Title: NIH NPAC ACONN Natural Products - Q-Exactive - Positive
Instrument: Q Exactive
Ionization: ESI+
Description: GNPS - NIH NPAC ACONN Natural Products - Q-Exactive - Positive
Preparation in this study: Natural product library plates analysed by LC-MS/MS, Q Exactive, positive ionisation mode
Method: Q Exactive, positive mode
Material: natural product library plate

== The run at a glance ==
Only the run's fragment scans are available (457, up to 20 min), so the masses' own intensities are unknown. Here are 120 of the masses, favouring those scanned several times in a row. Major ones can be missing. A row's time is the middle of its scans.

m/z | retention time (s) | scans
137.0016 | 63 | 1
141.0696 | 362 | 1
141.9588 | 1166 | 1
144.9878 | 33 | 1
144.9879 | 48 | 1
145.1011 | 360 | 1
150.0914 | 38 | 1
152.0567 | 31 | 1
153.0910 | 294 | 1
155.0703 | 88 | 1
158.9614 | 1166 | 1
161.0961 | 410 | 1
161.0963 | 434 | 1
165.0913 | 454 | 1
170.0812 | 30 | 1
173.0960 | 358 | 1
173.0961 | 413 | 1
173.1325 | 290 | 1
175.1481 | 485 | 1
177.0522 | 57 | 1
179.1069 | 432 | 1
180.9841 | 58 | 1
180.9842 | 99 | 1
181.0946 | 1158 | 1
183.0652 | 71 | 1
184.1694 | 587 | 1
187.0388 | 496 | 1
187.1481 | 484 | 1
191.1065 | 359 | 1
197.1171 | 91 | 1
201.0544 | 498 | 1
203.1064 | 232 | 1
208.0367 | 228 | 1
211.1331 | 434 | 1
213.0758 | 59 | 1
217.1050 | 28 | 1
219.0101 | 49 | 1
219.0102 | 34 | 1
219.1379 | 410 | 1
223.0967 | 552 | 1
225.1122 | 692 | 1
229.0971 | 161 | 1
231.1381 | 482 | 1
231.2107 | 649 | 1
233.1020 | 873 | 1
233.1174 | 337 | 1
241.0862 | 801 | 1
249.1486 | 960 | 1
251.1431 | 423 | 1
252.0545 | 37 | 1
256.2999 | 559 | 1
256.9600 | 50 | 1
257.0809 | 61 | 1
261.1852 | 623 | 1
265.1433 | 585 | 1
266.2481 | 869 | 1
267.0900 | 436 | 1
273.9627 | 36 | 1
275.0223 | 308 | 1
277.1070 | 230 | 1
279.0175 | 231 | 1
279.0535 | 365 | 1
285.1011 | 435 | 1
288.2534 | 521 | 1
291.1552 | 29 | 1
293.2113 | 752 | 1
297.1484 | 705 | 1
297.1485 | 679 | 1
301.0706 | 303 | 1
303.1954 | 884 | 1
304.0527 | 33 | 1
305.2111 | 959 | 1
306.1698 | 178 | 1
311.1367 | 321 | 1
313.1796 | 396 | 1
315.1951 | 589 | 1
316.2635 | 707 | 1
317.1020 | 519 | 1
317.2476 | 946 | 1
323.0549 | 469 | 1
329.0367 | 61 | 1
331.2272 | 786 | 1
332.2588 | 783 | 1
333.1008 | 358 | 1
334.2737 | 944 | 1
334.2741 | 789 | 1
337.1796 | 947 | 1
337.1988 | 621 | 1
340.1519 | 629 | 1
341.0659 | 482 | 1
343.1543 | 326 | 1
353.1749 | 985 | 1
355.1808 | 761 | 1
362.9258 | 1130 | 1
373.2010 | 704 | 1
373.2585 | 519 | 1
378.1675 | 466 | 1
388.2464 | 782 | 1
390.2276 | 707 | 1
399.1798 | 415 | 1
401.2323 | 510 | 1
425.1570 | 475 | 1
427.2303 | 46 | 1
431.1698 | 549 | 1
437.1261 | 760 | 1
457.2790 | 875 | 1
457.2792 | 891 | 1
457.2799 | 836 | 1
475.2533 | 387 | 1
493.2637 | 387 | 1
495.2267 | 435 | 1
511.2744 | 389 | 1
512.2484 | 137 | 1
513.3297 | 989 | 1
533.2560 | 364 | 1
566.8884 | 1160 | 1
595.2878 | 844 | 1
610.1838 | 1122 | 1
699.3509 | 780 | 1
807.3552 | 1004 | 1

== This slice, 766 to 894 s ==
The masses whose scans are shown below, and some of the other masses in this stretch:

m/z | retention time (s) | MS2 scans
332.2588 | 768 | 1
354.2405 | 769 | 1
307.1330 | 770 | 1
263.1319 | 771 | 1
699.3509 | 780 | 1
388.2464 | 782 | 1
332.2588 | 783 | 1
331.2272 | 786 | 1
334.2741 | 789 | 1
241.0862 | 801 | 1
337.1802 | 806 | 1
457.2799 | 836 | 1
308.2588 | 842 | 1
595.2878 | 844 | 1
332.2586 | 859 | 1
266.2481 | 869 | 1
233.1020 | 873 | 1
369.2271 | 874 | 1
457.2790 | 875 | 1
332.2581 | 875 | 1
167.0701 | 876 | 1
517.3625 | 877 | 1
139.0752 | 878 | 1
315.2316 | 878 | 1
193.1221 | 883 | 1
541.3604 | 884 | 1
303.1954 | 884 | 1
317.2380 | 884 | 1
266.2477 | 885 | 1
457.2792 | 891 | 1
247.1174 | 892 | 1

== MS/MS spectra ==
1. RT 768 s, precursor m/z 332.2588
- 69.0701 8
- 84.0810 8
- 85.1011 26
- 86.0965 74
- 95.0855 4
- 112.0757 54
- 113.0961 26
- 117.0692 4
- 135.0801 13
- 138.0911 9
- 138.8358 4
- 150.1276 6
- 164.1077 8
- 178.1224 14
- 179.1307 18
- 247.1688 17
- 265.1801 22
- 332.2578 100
Tentative composition C21H34NO2+.
Candidates for C21H33NO2 [M+H]+, with the chance of each: 9-(4-methoxyphenyl)-1-piperidin-1-ylnonan-1-one, COc1ccc(CCCCCCCCC(=O)N2CCCCC2)cc1 (38%); other (62%)
Peaks: 69.0701: C5H9+; 84.0810: C5H10N+; 85.1011: C6H13+; 86.0965: C5H12N+; 95.0855: C7H11+; 112.0757: C6H10NO+; 113.0961: C7H13O+; 117.0692: C9H9+; 135.0801: C9H11O+; 138.0911: C8H12NO+; 150.1276: C10H16N+; 164.1077: C10H14NO+; 178.1224: C11H16NO+; 179.1307: C11H17NO+•; 247.1688: C16H23O2+ (loss of C5H11N); 332.2578: C21H34NO2+ (precursor)

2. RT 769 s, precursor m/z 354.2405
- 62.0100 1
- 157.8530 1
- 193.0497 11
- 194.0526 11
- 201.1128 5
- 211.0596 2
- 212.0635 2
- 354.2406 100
Tentative composition C21H33NNaO2+. Another ion of the same compound would help confirm this.

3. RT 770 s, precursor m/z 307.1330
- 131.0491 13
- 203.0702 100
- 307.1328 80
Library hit: lonchocarpin; C20H18O3; [M+H]+; CC1(C)C=Cc2c(ccc(C(=O)C=Cc3ccccc3)c2O)O1.
Peaks: 131.0491: C9H7O+ (*C(=O)C=Cc1ccccc1); 203.0702: C12H11O3+ (*C(=O)c1ccc2c(c1O)C=CC(C)(C)O2); 307.1328: C20H19O3+ (precursor)

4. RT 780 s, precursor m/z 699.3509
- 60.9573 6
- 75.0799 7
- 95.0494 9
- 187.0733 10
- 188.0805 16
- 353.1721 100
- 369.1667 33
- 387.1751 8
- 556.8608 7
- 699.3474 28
Fragments with one fitting formula: 95.0494 C6H7O+, 75.0799 C4H11O+.

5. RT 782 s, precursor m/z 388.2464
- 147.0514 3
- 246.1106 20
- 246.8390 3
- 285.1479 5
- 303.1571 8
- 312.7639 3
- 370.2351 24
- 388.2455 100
Tentative composition C21H35NNaO4+.
Candidates for C21H35NO4 [M+Na]+, with the chance of each: CCCCCCCC(O)C=CC1CCC(=O)N1CC=CCCCC(=O)O (12%); other (88%)
Peaks: 246.1106: C12H17NNaO3+; 303.1571: C16H24NaO4+ (loss of C5H11N); 370.2351: C21H33NNaO3+ (loss of H2O); 388.2455: C21H35NNaO4+ (precursor)

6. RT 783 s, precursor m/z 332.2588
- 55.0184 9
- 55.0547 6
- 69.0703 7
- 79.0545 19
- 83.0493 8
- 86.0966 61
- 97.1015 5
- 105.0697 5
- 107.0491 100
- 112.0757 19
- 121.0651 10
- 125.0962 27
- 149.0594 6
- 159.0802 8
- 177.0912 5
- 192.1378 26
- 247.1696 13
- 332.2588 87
A weak lead: FA 16:4;O amide of piperidine, C21H33NO2, [M+H]+.
Peaks: 55.0184: C3H3O+; 55.0547: C4H7+; 69.0703: C5H9+; 79.0545: C6H7+; 83.0493: C5H7O+; 86.0966: C5H12N+; 97.1015: C7H13+; 105.0697: C8H9+; 107.0491: C7H7O+; 112.0757: C6H10NO+; 121.0651: C8H9O+; 125.0962: C8H13O+; 149.0594: C9H9O2+; 159.0802: C11H11O+; 177.0912: C11H13O2+; 192.1378: C12H18NO+; 247.1696: C16H23O2+ (loss of C5H11N); 332.2588: C21H34NO2+ (precursor)

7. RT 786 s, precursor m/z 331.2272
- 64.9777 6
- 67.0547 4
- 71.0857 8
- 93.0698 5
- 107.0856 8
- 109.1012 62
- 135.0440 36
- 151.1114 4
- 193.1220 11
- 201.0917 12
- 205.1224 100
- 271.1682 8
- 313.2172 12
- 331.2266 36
The ion is C21H31O3+.
Peaks: 67.0547: C5H7+; 71.0857: C5H11+; 93.0698: C7H9+; 107.0856: C8H11+; 109.1012: C8H13+; 135.0440: C8H7O2+; 151.1114: C10H15O+; 193.1220: C12H17O2+; 201.0917: C13H13O2+; 205.1224: C13H17O2+; 271.1682: C18H23O2+ (loss of C3H8O); 313.2172: C21H29O2+ (loss of H2O); 331.2266: C21H31O3+ (precursor)

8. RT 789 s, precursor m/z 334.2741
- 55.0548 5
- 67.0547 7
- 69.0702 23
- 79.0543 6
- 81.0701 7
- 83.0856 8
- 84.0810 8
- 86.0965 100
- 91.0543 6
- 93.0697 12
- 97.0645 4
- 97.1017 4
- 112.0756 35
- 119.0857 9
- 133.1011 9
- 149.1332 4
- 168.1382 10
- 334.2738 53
The ion is C21H36NO2+.
Peaks: 55.0548: C4H7+; 67.0547: C5H7+; 69.0702: C5H9+; 79.0543: C6H7+; 81.0701: C6H9+; 83.0856: C6H11+; 84.0810: C5H10N+; 86.0965: C5H12N+; 91.0543: C7H7+; 93.0697: C7H9+; 97.0645: C6H9O+; 97.1017: C7H13+; 112.0756: C6H10NO+; 119.0857: C9H11+; 133.1011: C10H13+; 149.1332: C11H17+; 168.1382: C10H18NO+; 334.2738: C21H36NO2+ (precursor)

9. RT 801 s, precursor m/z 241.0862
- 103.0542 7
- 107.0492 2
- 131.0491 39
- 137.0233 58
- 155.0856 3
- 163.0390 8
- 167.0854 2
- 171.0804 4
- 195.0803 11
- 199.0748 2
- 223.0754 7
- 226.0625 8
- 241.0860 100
Likely 7-Hydroxyflavanone, O=C1CC(c2ccccc2)Oc2cc(O)ccc21 or a close isomer (C15H12O3, [M+H]+).
Candidates for C15H12O3 [M+H]+, with the chance of each: 7-Hydroxyflavanone, O=C1CC(c2ccccc2)Oc2cc(O)ccc21 (14%); 6-Hydroxyflavanone, O=C1CC(c2ccccc2)Oc2ccc(O)cc21 (12%); 2',4'-Dihydroxychalcone, O=C(C=Cc1ccccc1)c1ccc(O)cc1O (8%); other (66%)
Peaks: 103.0542: C8H7+; 107.0492: C7H7O+; 131.0491: C9H7O+; 137.0233: C7H5O3+; 155.0856: C12H11+ (loss of C3H2O3); 163.0390: C9H7O3+ (loss of C6H6); 167.0854: C13H11+ (loss of C2H2O3); 171.0804: C12H11O+ (loss of C3H2O2); 195.0803: C14H11O+ (loss of CH2O2); 199.0748: C13H11O2+ (loss of C2H2O); 223.0754: C15H11O2+ (loss of H2O); 226.0625: C14H10O3+•; 241.0860: C15H13O3+ (precursor)

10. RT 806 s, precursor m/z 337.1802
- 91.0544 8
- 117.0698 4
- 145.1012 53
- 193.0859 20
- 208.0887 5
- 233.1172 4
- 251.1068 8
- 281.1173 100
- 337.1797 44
Tentative composition C22H25O3+.
Peaks: 91.0544: C7H7+; 117.0698: C9H9+; 145.1012: C11H13+; 193.0859: C11H13O3+; 233.1172: C14H17O3+; 251.1068: C17H15O2+ (loss of C5H10O); 281.1173: C18H17O3+ (loss of C4H8); 337.1797: C22H25O3+ (precursor)

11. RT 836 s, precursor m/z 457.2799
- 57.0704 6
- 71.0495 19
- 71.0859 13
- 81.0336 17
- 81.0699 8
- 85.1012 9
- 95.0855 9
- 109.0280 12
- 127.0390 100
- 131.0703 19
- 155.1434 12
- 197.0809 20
Ion C24H41O8+, likely [M+H-H2O]+ of C24H42O9; structure open.
Candidates for C24H42O9 [M+H-H2O]+, with the chance of each: CCCCCCCCCC(=O)OC1C(OC(=O)C(C)C)C(O)OC(CO)C1OC(=O)C(C)C (8%); CC(C)CCCCCCC(=O)OC1C(OC(=O)C(C)C)C(O)OC(CO)C1OC(=O)C(C)C (3%); other (89%)
Peaks: 57.0704: C4H9+; 71.0495: C4H7O+; 71.0859: C5H11+; 81.0336: C5H5O+; 81.0699: C6H9+; 85.1012: C6H13+; 95.0855: C7H11+; 109.0280: C6H5O2+; 127.0390: C6H7O3+; 131.0703: C6H11O3+; 155.1434: C10H19O+; 197.0809: C10H13O4+

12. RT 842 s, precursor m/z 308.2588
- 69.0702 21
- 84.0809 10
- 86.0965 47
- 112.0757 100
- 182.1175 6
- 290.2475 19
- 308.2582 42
Ion C19H34NO2+, likely [M+H]+ of C19H33NO2; structure open.
Peaks: 69.0702: C5H9+; 84.0809: C5H10N+; 86.0965: C5H12N+; 112.0757: C6H10NO+; 182.1175: C10H16NO2+; 290.2475: C19H32NO+ (loss of H2O); 308.2582: C19H34NO2+ (precursor)

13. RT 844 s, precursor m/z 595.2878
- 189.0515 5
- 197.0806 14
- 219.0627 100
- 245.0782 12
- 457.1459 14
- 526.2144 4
Tentative composition C32H44NaO9+.
Peaks: 189.0515: C9H10NaO3+; 197.0806: C10H13O4+; 219.0627: C10H12NaO4+; 245.0782: C12H14NaO4+; 457.1459: C22H26NaO9+

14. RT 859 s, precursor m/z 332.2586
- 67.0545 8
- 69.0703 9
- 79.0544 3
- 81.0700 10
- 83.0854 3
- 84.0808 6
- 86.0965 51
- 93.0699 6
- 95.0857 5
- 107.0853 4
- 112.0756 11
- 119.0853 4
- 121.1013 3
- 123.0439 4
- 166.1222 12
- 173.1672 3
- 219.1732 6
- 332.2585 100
A weak lead: FA 16:4;O amide of piperidine, C21H33NO2, [M+H]+.
Peaks: 67.0545: C5H7+; 69.0703: C5H9+; 79.0544: C6H7+; 81.0700: C6H9+; 83.0854: C6H11+; 84.0808: C5H10N+; 86.0965: C5H12N+; 93.0699: C7H9+; 95.0857: C7H11+; 107.0853: C8H11+; 112.0756: C6H10NO+; 119.0853: C9H11+; 121.1013: C9H13+; 123.0439: C7H7O2+; 166.1222: C10H16NO+; 332.2585: C21H34NO2+ (precursor)

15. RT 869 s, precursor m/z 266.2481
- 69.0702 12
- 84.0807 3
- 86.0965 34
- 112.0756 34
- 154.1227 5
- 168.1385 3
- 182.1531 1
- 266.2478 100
The ion is C17H32NO+.
Peaks: 69.0702: C5H9+; 84.0807: C5H10N+; 86.0965: C5H12N+; 112.0756: C6H10NO+; 154.1227: C9H16NO+; 168.1385: C10H18NO+ (loss of C7H14); 182.1531: C11H20NO+ (loss of C6H12); 266.2478: C17H32NO+ (precursor)

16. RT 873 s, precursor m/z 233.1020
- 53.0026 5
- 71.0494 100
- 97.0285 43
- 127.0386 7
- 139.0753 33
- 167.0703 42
Tentative composition C10H17O6+. The call may need more than this one scan.
Peaks: 53.0026: C3HO+; 71.0494: C4H7O+; 97.0285: C5H5O2+; 127.0386: C6H7O3+; 139.0753: C8H11O2+ (loss of C2H6O4); 167.0703: C9H11O3+

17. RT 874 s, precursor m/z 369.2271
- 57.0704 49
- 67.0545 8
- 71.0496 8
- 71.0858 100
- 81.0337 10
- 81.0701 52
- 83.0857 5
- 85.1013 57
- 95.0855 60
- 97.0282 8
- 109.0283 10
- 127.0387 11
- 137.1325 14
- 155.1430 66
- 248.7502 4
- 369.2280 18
Tentative composition C20H33O6+.
Peaks: 57.0704: C4H9+; 67.0545: C5H7+; 71.0496: C4H7O+; 71.0858: C5H11+; 81.0337: C5H5O+; 81.0701: C6H9+; 83.0857: C6H11+; 85.1013: C6H13+; 95.0855: C7H11+; 97.0282: C5H5O2+; 109.0283: C6H5O2+; 127.0387: C6H7O3+; 137.1325: C10H17+; 155.1430: C10H19O+; 369.2280: C20H33O6+ (precursor)

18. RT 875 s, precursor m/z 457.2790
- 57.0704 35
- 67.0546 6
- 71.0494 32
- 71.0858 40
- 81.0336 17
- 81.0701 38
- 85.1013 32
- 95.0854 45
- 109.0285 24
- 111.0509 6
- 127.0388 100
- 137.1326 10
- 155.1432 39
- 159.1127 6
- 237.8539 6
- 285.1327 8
Tentative composition C24H41O8+.
Peaks: 57.0704: C4H9+; 67.0546: C5H7+; 71.0494: C4H7O+; 71.0858: C5H11+; 81.0336: C5H5O+; 81.0701: C6H9+; 85.1013: C6H13+; 95.0854: C7H11+; 109.0285: C6H5O2+; 127.0388: C6H7O3+; 137.1326: C10H17+; 155.1432: C10H19O+; 285.1327: C14H21O6+

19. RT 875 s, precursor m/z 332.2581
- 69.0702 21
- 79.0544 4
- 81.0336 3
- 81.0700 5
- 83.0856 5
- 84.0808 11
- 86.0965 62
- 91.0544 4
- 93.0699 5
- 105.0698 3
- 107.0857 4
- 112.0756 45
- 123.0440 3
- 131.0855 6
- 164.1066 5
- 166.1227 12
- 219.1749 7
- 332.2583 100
A weak lead: FA 16:4;O amide of piperidine, C21H33NO2, [M+H]+.
Peaks: 69.0702: C5H9+; 79.0544: C6H7+; 81.0336: C5H5O+; 81.0700: C6H9+; 83.0856: C6H11+; 84.0808: C5H10N+; 86.0965: C5H12N+; 91.0544: C7H7+; 93.0699: C7H9+; 105.0698: C8H9+; 107.0857: C8H11+; 112.0756: C6H10NO+; 123.0440: C7H7O2+; 131.0855: C10H11+; 164.1066: C10H14NO+; 166.1227: C10H16NO+; 219.1749: C15H23O+; 332.2583: C21H34NO2+ (precursor)

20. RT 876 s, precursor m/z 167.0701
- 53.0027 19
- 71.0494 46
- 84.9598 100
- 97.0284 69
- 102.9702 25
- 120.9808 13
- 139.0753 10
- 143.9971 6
Ion C9H11O3+, likely [M+H]+ of C9H10O3; structure open.
Peaks: 53.0027: C3HO+; 71.0494: C4H7O+ (loss of C5H4O2); 97.0284: C5H5O2+ (loss of C4H6O); 139.0753: C8H11O2+ (loss of CO)

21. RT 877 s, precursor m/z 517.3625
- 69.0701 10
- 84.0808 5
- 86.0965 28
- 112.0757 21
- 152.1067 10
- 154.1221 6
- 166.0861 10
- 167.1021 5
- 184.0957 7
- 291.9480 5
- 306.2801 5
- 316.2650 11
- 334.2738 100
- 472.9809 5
Candidate ion formulas, none certain: C30H49N2O5+, score 0.24. Fragments with one fitting formula: 154.1221 C9H16NO+, 152.1067 C9H14NO+, 112.0757 C6H10NO+, 86.0965 C5H12N+, 84.0808 C5H10N+, 69.0701 C5H9+. Commonly read as 86.0965 (leucine or isoleucine immonium), though other structures fit.

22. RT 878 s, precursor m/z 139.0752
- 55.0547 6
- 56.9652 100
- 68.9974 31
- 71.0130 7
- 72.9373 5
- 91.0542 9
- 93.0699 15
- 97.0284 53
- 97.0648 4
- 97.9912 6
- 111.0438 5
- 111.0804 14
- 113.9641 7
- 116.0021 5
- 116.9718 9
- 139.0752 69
The ion is C8H11O2+.
Candidates for C8H10O2 [M+H]+, with the chance of each: CCCC(=O)c1ccco1 (10%); other (90%)
Peaks: 55.0547: C4H7+ (loss of C4H4O2); 68.9974: C3HO2+ (loss of C5H10); 71.0130: C3H3O2+ (loss of C5H8); 91.0542: C7H7+ (loss of CH4O2); 93.0699: C7H9+ (loss of CH2O2); 97.0284: C5H5O2+ (loss of C3H6); 97.0648: C6H9O+ (loss of C2H2O); 111.0438: C6H7O2+ (loss of C2H4); 111.0804: C7H11O+ (loss of CO); 139.0752: C8H11O2+ (precursor)

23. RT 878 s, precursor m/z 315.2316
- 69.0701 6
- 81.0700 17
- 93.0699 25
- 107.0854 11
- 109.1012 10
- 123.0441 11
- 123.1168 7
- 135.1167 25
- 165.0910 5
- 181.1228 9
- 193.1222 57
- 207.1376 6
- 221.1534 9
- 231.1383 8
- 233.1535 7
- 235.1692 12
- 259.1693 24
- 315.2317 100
Ion C21H31O2+, likely [M+H]+ of C21H30O2; structure open.
Candidates for C21H30O2 [M+H]+, with the chance of each: delta9-Tetrahydrocannabinol, CCCCCc1cc(O)c2c(c1)OC(C)(C)C1CCC(C)=CC21 (21%); Cannabidiol, C=C(C)C1CCC(C)=CC1c1c(O)cc(CCCCC)cc1O (19%); Isotetrahydrocannabinol, C=C(C)C1CCC2(C)CC1c1c(O)cc(CCCCC)cc1O2 (4%); C=C(C)C1CCC=C(C)C1c1c(O)cc(CCCCC)cc1O (4%); CC=CC1CCC(C)=CC1c1c(O)cc(CCCCC)cc1O (4%); other (48%)
Peaks: 69.0701: C5H9+; 81.0700: C6H9+; 93.0699: C7H9+; 107.0854: C8H11+; 109.1012: C8H13+; 123.0441: C7H7O2+; 123.1168: C9H15+; 135.1167: C10H15+; 165.0910: C10H13O2+; 181.1228: C11H17O2+; 193.1222: C12H17O2+; 207.1376: C13H19O2+; 221.1534: C14H21O2+ (loss of C7H10); 231.1383: C15H19O2+ (loss of C6H12); 233.1535: C15H21O2+ (loss of C6H10); 235.1692: C15H23O2+ (loss of C6H8); 259.1693: C17H23O2+ (loss of C4H8); 315.2317: C21H31O2+ (precursor)

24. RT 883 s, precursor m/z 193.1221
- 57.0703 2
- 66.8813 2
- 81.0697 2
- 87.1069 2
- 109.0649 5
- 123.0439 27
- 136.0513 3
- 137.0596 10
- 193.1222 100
The ion is C12H17O2+.
Peaks: 57.0703: C4H9+; 81.0697: C6H9+; 109.0649: C7H9O+ (loss of C5H8O); 123.0439: C7H7O2+ (loss of C5H10); 137.0596: C8H9O2+ (loss of C4H8); 193.1222: C12H17O2+ (precursor)

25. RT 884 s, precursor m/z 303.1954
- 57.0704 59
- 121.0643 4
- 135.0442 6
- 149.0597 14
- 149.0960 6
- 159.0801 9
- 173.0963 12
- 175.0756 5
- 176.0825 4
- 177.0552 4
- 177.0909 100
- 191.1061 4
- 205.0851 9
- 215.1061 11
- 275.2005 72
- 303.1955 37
The ion is C19H27O3+.
Peaks: 57.0704: C4H9+; 121.0643: C8H9O+; 135.0442: C8H7O2+; 149.0597: C9H9O2+; 149.0960: C10H13O+; 159.0801: C11H11O+; 173.0963: C12H13O+; 175.0756: C11H11O2+; 177.0552: C10H9O3+; 177.0909: C11H13O2+; 191.1061: C12H15O2+; 205.0851: C12H13O3+ (loss of C7H14); 215.1061: C14H15O2+ (loss of C5H12O); 275.2005: C18H27O2+ (loss of CO); 303.1955: C19H27O3+ (precursor)

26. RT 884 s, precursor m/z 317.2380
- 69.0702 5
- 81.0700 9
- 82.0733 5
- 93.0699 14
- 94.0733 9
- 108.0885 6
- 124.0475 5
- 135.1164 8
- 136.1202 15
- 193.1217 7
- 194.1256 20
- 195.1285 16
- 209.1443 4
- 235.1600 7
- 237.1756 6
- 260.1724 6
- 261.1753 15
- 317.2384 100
Precursor loses C4H8 to 261.1753. Fragments with one fitting formula: 93.0699 C7H9+, 81.0700 C6H9+, 69.0702 C5H9+.

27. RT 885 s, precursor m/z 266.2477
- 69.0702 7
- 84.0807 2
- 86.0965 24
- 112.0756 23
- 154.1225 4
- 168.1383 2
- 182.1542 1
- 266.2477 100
The ion is C17H32NO+.
Peaks: 69.0702: C5H9+; 84.0807: C5H10N+; 86.0965: C5H12N+; 112.0756: C6H10NO+; 154.1225: C9H16NO+; 168.1383: C10H18NO+ (loss of C7H14); 182.1542: C11H20NO+ (loss of C6H12); 266.2477: C17H32NO+ (precursor)

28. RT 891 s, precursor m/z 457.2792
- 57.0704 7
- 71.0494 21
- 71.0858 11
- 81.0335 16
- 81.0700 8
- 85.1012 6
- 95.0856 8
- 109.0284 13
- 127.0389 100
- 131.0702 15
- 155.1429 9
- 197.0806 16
Ion C24H41O8+, likely [M+H-H2O]+ of C24H42O9; structure open. Class: Saccharolipids.
Candidates for C24H42O9 [M+H-H2O]+, with the chance of each: CCCCCCCCCC(=O)OC1C(OC(=O)C(C)C)C(O)OC(CO)C1OC(=O)C(C)C (8%); CC(C)CCCCCCC(=O)OC1C(OC(=O)C(C)C)C(O)OC(CO)C1OC(=O)C(C)C (3%); other (89%)
Peaks: 57.0704: C4H9+; 71.0494: C4H7O+; 71.0858: C5H11+; 81.0335: C5H5O+; 81.0700: C6H9+; 85.1012: C6H13+; 95.0856: C7H11+; 109.0284: C6H5O2+; 127.0389: C6H7O3+; 131.0702: C6H11O3+; 155.1429: C10H19O+; 197.0806: C10H13O4+

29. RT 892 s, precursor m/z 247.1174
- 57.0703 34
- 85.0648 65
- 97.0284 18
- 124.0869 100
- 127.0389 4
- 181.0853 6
Precursor loses C6H10O5 to 85.0648. Fragments with one fitting formula: 124.0869 C6H10N3+, 97.0284 C5H5O2+, 85.0648 C5H9O+, 57.0703 C4H9+.

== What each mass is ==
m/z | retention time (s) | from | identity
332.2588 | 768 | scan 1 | tentatively C21H34NO2+
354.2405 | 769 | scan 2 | tentatively C21H33NNaO2+
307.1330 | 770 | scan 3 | putatively lonchocarpin, C20H18O3 [M+H]+
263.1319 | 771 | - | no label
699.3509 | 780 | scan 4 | no label
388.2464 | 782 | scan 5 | tentatively C21H35NNaO4+
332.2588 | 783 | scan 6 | tentatively FA 16:4;O amide of piperidine, C21H33NO2 [M+H]+
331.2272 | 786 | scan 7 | C21H31O3+
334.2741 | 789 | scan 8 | C21H36NO2+
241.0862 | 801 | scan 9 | likely 7-Hydroxyflavanone or an isomer, C15H12O3 [M+H]+
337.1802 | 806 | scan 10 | tentatively C22H25O3+
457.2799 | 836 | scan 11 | probably C24H42O9 [M+H-H2O]+
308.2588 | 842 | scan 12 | probably C19H33NO2 [M+H]+
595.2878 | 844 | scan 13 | tentatively C32H44NaO9+
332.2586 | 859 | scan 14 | tentatively FA 16:4;O amide of piperidine, C21H33NO2 [M+H]+
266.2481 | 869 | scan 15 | C17H32NO+
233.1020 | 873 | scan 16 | tentatively C10H17O6+
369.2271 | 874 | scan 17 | tentatively C20H33O6+
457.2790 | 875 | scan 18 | tentatively C24H41O8+
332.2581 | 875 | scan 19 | tentatively FA 16:4;O amide of piperidine, C21H33NO2 [M+H]+
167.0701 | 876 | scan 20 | probably C9H10O3 [M+H]+
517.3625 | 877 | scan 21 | no label
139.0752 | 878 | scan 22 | C8H11O2+
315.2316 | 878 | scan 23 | probably C21H30O2 [M+H]+
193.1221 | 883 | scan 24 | C12H17O2+
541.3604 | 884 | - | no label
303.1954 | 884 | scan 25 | C19H27O3+
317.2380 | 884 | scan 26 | no label
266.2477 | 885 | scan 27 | C17H32NO+
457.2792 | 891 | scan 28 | probably C24H42O9 [M+H-H2O]+
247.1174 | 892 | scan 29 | no label